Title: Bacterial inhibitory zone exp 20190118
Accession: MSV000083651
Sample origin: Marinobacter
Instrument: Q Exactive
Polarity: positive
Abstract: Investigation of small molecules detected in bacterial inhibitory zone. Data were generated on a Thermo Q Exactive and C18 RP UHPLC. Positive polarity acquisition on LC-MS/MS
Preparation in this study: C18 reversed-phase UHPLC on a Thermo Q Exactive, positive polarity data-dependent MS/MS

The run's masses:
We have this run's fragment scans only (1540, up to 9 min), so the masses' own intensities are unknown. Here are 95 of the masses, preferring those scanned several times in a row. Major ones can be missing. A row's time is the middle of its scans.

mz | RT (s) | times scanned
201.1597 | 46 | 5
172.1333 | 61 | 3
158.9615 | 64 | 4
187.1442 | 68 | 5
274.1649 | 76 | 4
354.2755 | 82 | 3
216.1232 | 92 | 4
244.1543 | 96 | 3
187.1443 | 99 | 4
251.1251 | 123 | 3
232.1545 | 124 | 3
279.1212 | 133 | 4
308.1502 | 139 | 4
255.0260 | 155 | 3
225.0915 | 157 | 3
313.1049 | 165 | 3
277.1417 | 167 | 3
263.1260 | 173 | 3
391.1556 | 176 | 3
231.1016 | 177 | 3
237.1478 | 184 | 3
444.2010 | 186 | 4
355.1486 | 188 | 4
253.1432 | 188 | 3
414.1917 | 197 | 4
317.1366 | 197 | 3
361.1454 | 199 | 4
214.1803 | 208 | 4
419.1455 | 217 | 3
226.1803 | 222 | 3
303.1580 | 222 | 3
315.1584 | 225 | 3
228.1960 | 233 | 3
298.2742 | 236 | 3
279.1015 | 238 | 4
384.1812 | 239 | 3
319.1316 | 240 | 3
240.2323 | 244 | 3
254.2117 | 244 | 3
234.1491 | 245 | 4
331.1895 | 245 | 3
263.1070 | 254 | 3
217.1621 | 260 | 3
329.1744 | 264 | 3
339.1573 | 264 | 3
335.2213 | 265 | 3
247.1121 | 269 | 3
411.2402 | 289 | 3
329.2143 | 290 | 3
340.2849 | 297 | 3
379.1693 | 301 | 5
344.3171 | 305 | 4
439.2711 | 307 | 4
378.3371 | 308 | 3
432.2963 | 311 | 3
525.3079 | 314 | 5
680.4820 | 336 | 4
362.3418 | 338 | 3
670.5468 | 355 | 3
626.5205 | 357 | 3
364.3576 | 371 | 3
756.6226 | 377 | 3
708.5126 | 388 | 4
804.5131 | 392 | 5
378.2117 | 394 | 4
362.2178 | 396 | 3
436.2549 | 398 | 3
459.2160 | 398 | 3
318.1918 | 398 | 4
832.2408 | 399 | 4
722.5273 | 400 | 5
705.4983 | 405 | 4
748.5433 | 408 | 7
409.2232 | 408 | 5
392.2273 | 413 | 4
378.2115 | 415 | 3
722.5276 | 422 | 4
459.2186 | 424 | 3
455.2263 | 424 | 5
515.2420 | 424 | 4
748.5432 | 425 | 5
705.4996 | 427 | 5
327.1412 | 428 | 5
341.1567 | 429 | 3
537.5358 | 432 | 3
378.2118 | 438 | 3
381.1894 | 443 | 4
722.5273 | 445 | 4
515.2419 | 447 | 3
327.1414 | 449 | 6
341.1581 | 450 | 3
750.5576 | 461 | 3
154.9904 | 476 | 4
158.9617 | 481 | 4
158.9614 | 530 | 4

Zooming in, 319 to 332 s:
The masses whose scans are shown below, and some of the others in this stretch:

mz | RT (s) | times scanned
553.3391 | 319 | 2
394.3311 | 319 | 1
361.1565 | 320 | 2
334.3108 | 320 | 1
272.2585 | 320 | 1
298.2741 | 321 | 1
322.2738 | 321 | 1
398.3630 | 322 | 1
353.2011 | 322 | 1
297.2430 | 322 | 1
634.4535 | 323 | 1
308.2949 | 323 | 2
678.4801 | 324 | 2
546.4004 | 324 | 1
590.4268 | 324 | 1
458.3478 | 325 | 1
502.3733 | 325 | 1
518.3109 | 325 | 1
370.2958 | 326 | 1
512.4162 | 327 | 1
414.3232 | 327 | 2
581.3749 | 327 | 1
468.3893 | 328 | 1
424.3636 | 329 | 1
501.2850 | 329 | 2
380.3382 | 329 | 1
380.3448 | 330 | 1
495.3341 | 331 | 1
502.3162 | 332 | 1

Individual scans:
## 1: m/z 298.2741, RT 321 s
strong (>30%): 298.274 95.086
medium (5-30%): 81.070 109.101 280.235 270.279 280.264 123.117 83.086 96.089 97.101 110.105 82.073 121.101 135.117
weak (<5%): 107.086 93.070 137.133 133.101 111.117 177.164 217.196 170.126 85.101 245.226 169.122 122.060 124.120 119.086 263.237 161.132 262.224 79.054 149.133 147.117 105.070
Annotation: Ion formula C18H36NO2+; adduct and structure open.
Peaks:
  79.054 = C6H7+
  81.070 = C6H9+
  83.086 = C6H11+
  85.101 = C6H13+
  93.070 = C7H9+
  95.086 = C7H11+
  97.101 = C7H13+
  105.070 = C8H9+
  107.086 = C8H11+
  109.101 = C8H13+
  111.117 = C8H15+
  119.086 = C9H11+
  121.101 = C9H13+
  123.117 = C9H15+
  133.101 = C10H13+
  135.117 = C10H15+
  137.133 = C10H17+
  147.117 = C11H15+
  149.133 = C11H17+
  161.132 = C12H17+
  169.122 = C10H17O2+
  217.196 = C16H25+
  245.226 = C18H29+
  263.237 = C18H31O+
  270.279 = C17H36NO+
  280.264 = C18H34NO+
  298.274 = C18H36NO2+ (precursor)

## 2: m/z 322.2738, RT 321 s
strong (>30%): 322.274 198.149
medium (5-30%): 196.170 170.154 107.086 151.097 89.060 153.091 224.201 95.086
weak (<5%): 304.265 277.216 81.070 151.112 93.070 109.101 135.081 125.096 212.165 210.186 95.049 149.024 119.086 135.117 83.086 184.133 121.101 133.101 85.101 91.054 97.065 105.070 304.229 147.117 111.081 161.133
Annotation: Ion formula C20H36NO2+; adduct and structure open.
Peaks:
  81.070 = C6H9+
  83.086 = C6H11+
  85.101 = C6H13+
  91.054 = C7H7+
  93.070 = C7H9+
  95.049 = C6H7O+
  95.086 = C7H11+
  97.065 = C6H9O+
  105.070 = C8H9+
  107.086 = C8H11+
  109.101 = C8H13+
  111.081 = C7H11O+
  119.086 = C9H11+
  121.101 = C9H13+
  125.096 = C8H13O+
  133.101 = C10H13+
  135.081 = C9H11O+
  135.117 = C10H15+
  147.117 = C11H15+
  151.112 = C10H15O+
  153.091 = C9H13O2+
  161.133 = C12H17+
  170.154 = C10H20NO+
  184.133 = C10H18NO2+
  196.170 = C12H22NO+
  198.149 = C11H20NO2+
  210.186 = C13H24NO+
  212.165 = C12H22NO2+
  224.201 = C14H26NO+
  277.216 = C18H29O2+
  304.265 = C20H34NO+
  322.274 = C20H36NO2+ (precursor)

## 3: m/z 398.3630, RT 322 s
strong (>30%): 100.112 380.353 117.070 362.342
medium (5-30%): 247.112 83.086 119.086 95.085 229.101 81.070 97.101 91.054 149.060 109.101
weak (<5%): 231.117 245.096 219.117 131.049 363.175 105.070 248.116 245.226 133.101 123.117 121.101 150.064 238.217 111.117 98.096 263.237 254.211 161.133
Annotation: Likely formula C24H47NO3 ([M+H]+, ion C24H48NO3+).
Peaks:
  81.070 = C6H9+
  83.086 = C6H11+
  91.054 = C7H7+
  95.085 = C7H11+
  97.101 = C7H13+
  100.112 = C6H14N+
  109.101 = C8H13+
  117.070 = C9H9+
  119.086 = C9H11+
  362.342 = C24H44NO+
  380.353 = C24H46NO2+

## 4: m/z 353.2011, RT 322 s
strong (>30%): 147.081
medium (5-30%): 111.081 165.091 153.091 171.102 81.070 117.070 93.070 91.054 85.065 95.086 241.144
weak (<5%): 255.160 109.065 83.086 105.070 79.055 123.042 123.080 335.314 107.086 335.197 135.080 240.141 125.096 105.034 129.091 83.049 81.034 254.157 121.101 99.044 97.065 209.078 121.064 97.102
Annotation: Low-mass fragments fit 117.070 C9H9+, 95.086 C7H11+, 93.070 C7H9+, 91.054 C7H7+, 81.070 C6H9+. No confident formula. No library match.

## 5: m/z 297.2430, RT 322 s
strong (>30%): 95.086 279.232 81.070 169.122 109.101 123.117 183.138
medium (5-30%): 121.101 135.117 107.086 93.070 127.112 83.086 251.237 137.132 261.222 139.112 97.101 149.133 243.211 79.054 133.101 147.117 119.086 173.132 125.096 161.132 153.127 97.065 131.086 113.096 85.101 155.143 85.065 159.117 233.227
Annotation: Ion formula C18H33O3+; adduct and structure open.
Peaks:
  79.054 = C6H7+
  81.070 = C6H9+
  83.086 = C6H11+
  85.065 = C5H9O+
  85.101 = C6H13+
  93.070 = C7H9+
  95.086 = C7H11+
  97.065 = C6H9O+
  97.101 = C7H13+
  107.086 = C8H11+
  109.101 = C8H13+
  113.096 = C7H13O+
  119.086 = C9H11+
  121.101 = C9H13+
  123.117 = C9H15+
  125.096 = C8H13O+
  127.112 = C8H15O+
  131.086 = C10H11+
  133.101 = C10H13+
  135.117 = C10H15+
  137.132 = C10H17+
  139.112 = C9H15O+
  147.117 = C11H15+
  149.133 = C11H17+
  153.127 = C10H17O+
  155.143 = C10H19O+
  159.117 = C12H15+
  161.132 = C12H17+
  169.122 = C10H17O2+
  183.138 = C11H19O2+
  233.227 = C17H29+
  243.211 = C18H27+
  251.237 = C17H31O+
  261.222 = C18H29O+
  279.232 = C18H31O2+

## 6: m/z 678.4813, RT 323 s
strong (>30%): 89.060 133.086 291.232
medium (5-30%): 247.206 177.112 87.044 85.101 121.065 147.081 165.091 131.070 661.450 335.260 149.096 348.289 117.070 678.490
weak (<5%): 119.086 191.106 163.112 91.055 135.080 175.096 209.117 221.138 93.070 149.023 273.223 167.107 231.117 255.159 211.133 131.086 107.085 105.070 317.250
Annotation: [M+NH4]+ of C35H64O11; a weak lead is CCCCCCCCCc1ccc(OCCOCCOCCOCCOCCOCCOCCOCCOCCOCCO)cc1 or something close to it. Class: Phenol ethers.
Peaks:
  85.101 = C6H13+
  87.044 = C4H7O2+
  89.060 = C4H9O2+
  91.055 = C7H7+
  117.070 = C9H9+
  119.086 = C9H11+
  121.065 = C8H9O+
  131.070 = C6H11O3+
  133.086 = C6H13O3+
  135.080 = C9H11O+
  147.081 = C10H11O+
  149.096 = C10H13O+
  163.112 = C11H15O+
  165.091 = C10H13O2+
  177.112 = C8H17O4+
  191.106 = C12H15O2+
  247.206 = C17H27O+
  291.232 = C19H31O2+
  335.260 = C21H35O3+
  348.289 = C22H38NO2+
  661.450 = C35H65O11+
Chance of each structure for C35H64O11 [M+NH4]+:
  0.18 CCCCCCCCCc1ccc(OCCOCCOCCOCCOCCOCCOCCOCCOCCOCCO)cc1
  0.14 CCCCCCC(C)(C)c1ccc(OCCOCCOCCOCCOCCOCCOCCOCCOCCOCCO)cc1
  0.06 CC(C)CC(C)CC(C)c1ccc(OCCOCCOCCOCCOCCOCCOCCOCCOCCOCCO)cc1
  0.62 other

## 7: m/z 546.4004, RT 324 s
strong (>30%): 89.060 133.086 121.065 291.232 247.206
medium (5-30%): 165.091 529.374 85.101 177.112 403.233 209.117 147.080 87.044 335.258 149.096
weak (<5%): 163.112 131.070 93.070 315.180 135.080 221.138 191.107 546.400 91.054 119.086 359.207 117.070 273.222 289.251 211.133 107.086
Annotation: [M+NH4]+ of C29H52O8; a weak lead is CCCCCCCCCc1ccc(OCCOCCOCCOCCOCCOCCOCCO)cc1 or something close to it.
Peaks:
  85.101 = C6H13+
  87.044 = C4H7O2+
  93.070 = C7H9+
  121.065 = C8H9O+
  131.070 = C6H11O3+
  147.080 = C10H11O+
  149.096 = C10H13O+
  163.112 = C11H15O+
  165.091 = C10H13O2+
  209.117 = C12H17O3+
  247.206 = C17H27O+
  291.232 = C19H31O2+
  315.180 = C16H27O6+
  403.233 = C20H35O8+
  529.374 = C29H53O8+
  546.400 = C29H56NO8+ (precursor)
Chance of each structure for C29H52O8 [M+NH4]+:
  0.22 CCCCCCCCCc1ccc(OCCOCCOCCOCCOCCOCCOCCO)cc1
  0.18 CCCCCCC(C)(C)c1ccc(OCCOCCOCCOCCOCCOCCOCCO)cc1
  0.60 other

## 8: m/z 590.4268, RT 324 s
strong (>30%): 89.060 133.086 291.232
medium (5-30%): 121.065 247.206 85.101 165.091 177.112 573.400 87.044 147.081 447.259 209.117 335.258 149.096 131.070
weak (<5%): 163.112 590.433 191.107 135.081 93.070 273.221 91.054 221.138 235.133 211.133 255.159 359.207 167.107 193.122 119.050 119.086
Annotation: [M+NH4]+ of C31H56O9; a weak lead is CCCCCCCCCc1ccc(OCCOCCOCCOCCOCCOCCOCCOCCO)cc1 or something close to it.
Peaks:
  85.101 = C6H13+
  87.044 = C4H7O2+
  121.065 = C8H9O+
  131.070 = C6H11O3+
  147.081 = C10H11O+
  149.096 = C10H13O+
  163.112 = C11H15O+
  165.091 = C10H13O2+
  191.107 = C12H15O2+
  209.117 = C12H17O3+
  247.206 = C17H27O+
  291.232 = C19H31O2+
  447.259 = C22H39O9+
  573.400 = C31H57O9+
  590.433 = C31H60NO9+ (precursor)
Chance of each structure for C31H56O9 [M+NH4]+:
  0.30 CCCCCCCCCc1ccc(OCCOCCOCCOCCOCCOCCOCCOCCO)cc1
  0.20 CCCCCCC(C)(C)c1ccc(OCCOCCOCCOCCOCCOCCOCCOCCO)cc1
  0.50 other

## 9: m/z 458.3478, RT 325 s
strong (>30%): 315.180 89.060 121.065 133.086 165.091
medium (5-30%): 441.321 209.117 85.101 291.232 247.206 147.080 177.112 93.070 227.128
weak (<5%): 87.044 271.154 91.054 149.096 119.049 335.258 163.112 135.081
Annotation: Likely formula C25H44O6 ([M+NH4]+, ion C25H48NO6+).
Peaks:
  85.101 = C6H13+
  87.044 = C4H7O2+
  93.070 = C7H9+
  121.065 = C8H9O+
  147.080 = C10H11O+
  165.091 = C10H13O2+
  209.117 = C12H17O3+
  227.128 = C12H19O4+
  247.206 = C17H27O+
  271.154 = C14H23O5+
  315.180 = C16H27O6+
  441.321 = C25H45O6+
Chance of each structure for C25H44O6 [M+NH4]+:
  0.28 CCCCCCC(C)(C)c1ccc(OCCOCCOCCOCCOCCO)cc1
  0.14 CCCCCCCCCc1ccc(OCCOCCOCCOCCOCCO)cc1
  0.58 other

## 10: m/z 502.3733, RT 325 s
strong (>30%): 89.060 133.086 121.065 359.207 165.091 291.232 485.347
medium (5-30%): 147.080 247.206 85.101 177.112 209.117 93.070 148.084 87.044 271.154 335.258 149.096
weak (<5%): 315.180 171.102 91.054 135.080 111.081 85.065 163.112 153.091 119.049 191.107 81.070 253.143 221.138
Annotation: Likely formula C27H48O7 ([M+NH4]+, ion C27H52NO7+).
Peaks:
  85.101 = C6H13+
  87.044 = C4H7O2+
  93.070 = C7H9+
  121.065 = C8H9O+
  147.080 = C10H11O+
  149.096 = C10H13O+
  165.091 = C10H13O2+
  171.102 = C9H15O3+
  209.117 = C12H17O3+
  247.206 = C17H27O+
  271.154 = C14H23O5+
  315.180 = C16H27O6+
  359.207 = C18H31O7+
  485.347 = C27H49O7+
Chance of each structure for C27H48O7 [M+NH4]+:
  0.21 CCCCCCC(C)(C)c1ccc(OCCOCCOCCOCCOCCOCCO)cc1
  0.14 CCCCCCCCCc1ccc(OCCOCCOCCOCCOCCOCCO)cc1
  0.65 other

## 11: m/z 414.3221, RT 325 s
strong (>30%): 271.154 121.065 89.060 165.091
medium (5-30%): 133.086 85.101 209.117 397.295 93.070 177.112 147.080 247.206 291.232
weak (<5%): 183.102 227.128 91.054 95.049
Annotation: Likely formula C23H40O5 ([M+NH4]+, ion C23H44NO5+).
Peaks:
  85.101 = C6H13+
  93.070 = C7H9+
  121.065 = C8H9O+
  147.080 = C10H11O+
  165.091 = C10H13O2+
  209.117 = C12H17O3+
  271.154 = C14H23O5+
  397.295 = C23H41O5+

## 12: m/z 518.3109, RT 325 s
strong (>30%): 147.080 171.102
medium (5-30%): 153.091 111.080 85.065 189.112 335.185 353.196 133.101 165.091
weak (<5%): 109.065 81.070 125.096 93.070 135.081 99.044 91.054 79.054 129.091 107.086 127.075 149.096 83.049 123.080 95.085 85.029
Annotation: Likely formula C29H40O7 ([M+NH4]+, ion C29H44NO7+).
Peaks:
  81.070 = C6H9+
  85.065 = C5H9O+
  109.065 = C7H9O+
  111.080 = C7H11O+
  125.096 = C8H13O+
  133.101 = C10H13+
  147.080 = C10H11O+
  153.091 = C9H13O2+
  165.091 = C10H13O2+
  171.102 = C9H15O3+
  189.112 = C9H17O4+
  335.185 = C19H27O5+
  353.196 = C19H29O6+

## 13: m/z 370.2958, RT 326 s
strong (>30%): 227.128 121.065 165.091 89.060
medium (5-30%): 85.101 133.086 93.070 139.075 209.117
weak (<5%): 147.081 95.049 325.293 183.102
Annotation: Likely formula C21H36O4 ([M+NH4]+, ion C21H40NO4+).
Peaks:
  85.101 = C6H13+
  93.070 = C7H9+
  121.065 = C8H9O+
  139.075 = C8H11O2+
  147.081 = C10H11O+
  165.091 = C10H13O2+
  227.128 = C12H19O4+
Chance of each structure for C21H36O4 [M+NH4]+:
  0.29 CCCCCCC(C)(C)c1ccc(OCCOCCOCCO)cc1
  0.71 other

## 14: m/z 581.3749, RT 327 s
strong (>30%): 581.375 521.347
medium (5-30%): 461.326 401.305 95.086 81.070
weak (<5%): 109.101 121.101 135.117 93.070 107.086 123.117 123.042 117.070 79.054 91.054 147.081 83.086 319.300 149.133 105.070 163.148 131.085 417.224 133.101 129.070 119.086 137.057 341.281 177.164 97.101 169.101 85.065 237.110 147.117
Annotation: Low-mass fragments fit 135.117 C10H15+, 123.117 C9H15+, 121.101 C9H13+, 117.070 C9H9+, 109.101 C8H13+, 107.086 C8H11+, 95.086 C7H11+, 93.070 C7H9+, 81.070 C6H9+, 79.054 C6H7+. No confident formula. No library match.

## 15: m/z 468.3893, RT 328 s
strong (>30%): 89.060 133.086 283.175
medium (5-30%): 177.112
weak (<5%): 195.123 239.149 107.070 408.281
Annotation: Likely formula C24H50O7 ([M+NH4]+, ion C24H54NO7+).
Peaks:
  195.123 = C8H19O5+
  239.149 = C10H23O6+
  283.175 = C12H27O7+
Chance of each structure for C24H50O7 [M+NH4]+:
  0.14 Hexaethylene glycol monododecyl ether, CCCCCCCCCCCCOCCOCCOCCOCCOCCOCCO
  0.10 CCCCCCCCCCC(C)OCCOCCOCCOCCOCCOCCO (in silico)
  0.05 CC(C)CC(C)CC(CC(C)C)OCCOCCOCCOCCOCCOCCO
  0.71 other

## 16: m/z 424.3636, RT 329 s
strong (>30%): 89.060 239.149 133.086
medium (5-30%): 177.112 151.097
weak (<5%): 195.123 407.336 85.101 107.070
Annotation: Likely Laureth-5, CCCCCCCCCCCCOCCOCCOCCOCCOCCO or a close isomer (C22H46O6, [M+NH4]+). Class: Organooxygen compounds.
Peaks:
  151.097 = C6H15O4+
  195.123 = C8H19O5+
  239.149 = C10H23O6+
Chance of each structure for C22H46O6 [M+NH4]+:
  0.49 Laureth-5, CCCCCCCCCCCCOCCOCCOCCOCCOCCO
  0.17 CCCCCCCCCCC(C)OCCOCCOCCOCCOCCO
  0.09 CCCCCCCCCC(CC)OCCOCCOCCOCCOCCO
  0.04 CCCCCCCC(CCCC)OCCOCCOCCOCCOCCO
  0.21 other

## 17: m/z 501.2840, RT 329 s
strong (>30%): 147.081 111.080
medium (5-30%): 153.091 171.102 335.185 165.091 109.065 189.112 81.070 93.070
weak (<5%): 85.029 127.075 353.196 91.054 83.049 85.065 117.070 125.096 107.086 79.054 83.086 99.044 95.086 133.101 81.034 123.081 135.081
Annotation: Elutes with scan 12, and the two masses fit one molecule, C29H40O7, as [M+NH4]+ there and [M+H]+ here. So this ion is probably C29H41O7+.
Peaks:
  81.070 = C6H9+
  83.049 = C5H7O+
  85.029 = C4H5O2+
  91.054 = C7H7+
  93.070 = C7H9+
  109.065 = C7H9O+
  111.080 = C7H11O+
  127.075 = C7H11O2+
  147.081 = C10H11O+
  153.091 = C9H13O2+
  165.091 = C10H13O2+
  171.102 = C9H15O3+
  189.112 = C9H17O4+
  335.185 = C19H27O5+
  353.196 = C19H29O6+
Chance of each structure for C29H40O7 [M+H]+:
  0.09 CCCc1ccc(C2OC(C(O)CO)C3OC(c4ccc(CCCO)cc4)OC(CCC)C3O2)cc1 (in silico)
  0.03 CCCc1ccc(C2OC(C(O)CO)C3OC(c4ccc(CCOC)cc4)OC(CCC)C3O2)cc1
  0.88 other

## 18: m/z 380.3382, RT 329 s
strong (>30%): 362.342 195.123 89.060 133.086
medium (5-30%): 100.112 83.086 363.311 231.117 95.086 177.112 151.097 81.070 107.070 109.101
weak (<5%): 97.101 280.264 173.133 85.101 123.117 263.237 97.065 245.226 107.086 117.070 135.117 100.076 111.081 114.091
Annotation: Ion formula C20H46NO5+; adduct and structure open. This scan alone may not settle the call.
Peaks:
  81.070 = C6H9+
  83.086 = C6H11+
  95.086 = C7H11+
  97.101 = C7H13+
  107.070 = C4H11O3+
  109.101 = C8H13+
  151.097 = C6H15O4+
  195.123 = C8H19O5+
  280.264 = C18H34NO+
  363.311 = C20H43O5+

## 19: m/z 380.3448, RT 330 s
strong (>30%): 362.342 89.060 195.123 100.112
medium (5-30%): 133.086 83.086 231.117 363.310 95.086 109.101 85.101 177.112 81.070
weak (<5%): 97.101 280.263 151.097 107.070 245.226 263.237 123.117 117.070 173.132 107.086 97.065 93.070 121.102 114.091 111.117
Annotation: Low-mass fragments fit 109.101 C8H13+, 100.112 C6H14N+, 95.086 C7H11+, 89.060 C4H9O2+, 85.101 C6H13+, 83.086 C6H11+, 81.070 C6H9+. No confident formula. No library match.

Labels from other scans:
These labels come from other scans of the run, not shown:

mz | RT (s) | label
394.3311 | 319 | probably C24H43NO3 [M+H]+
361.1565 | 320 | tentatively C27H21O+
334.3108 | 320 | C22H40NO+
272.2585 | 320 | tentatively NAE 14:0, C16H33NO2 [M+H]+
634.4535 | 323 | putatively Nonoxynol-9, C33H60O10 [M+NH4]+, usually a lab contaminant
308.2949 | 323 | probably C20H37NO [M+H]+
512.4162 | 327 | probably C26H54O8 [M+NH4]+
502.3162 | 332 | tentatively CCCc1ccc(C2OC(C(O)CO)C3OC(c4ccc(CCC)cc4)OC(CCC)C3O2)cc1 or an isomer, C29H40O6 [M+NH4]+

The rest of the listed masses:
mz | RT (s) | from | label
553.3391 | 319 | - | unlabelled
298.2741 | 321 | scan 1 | C18H36NO2+
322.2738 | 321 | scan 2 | C20H36NO2+
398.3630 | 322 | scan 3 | probably C24H47NO3 [M+H]+
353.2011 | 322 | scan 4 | unlabelled
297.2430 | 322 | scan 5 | C18H33O3+
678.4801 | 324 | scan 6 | tentatively CCCCCCCCCc1ccc(OCCOCCOCCOCCOCCOCCOCCOCCOCCOCCO)cc1 or an isomer, C35H64O11 [M+NH4]+, usually a lab contaminant
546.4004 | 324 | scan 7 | tentatively CCCCCCCCCc1ccc(OCCOCCOCCOCCOCCOCCOCCO)cc1 or an isomer, C29H52O8 [M+NH4]+, usually a lab contaminant
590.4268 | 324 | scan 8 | tentatively CCCCCCCCCc1ccc(OCCOCCOCCOCCOCCOCCOCCOCCO)cc1 or an isomer, C31H56O9 [M+NH4]+, usually a lab contaminant
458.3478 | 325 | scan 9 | probably C25H44O6 [M+NH4]+, in a PEG-type series, so probably a contaminant
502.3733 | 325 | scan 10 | probably C27H48O7 [M+NH4]+, in a PEG-type series, so probably a contaminant
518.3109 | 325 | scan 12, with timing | probably [M+NH4]+ of the molecule that gives 501.2850 (C29H40O7)
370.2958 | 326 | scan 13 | probably C21H36O4 [M+NH4]+, in a PEG-type series, so probably a contaminant
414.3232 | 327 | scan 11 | probably C23H40O5 [M+NH4]+, in a PEG-type series, so probably a contaminant
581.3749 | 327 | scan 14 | unlabelled
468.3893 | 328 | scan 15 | probably C24H50O7 [M+NH4]+
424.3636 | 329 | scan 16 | likely Laureth-5 or an isomer, C22H46O6 [M+NH4]+, usually a lab contaminant
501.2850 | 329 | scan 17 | probably C29H40O7 [M+H]+
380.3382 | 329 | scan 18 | probably C20H46NO5+
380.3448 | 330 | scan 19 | unlabelled
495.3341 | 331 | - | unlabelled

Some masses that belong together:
- At 329 s, 2 masses probably come from one molecule, C29H40O7: 501.2850 [M+H]+ and 518.3109 [M+NH4]+.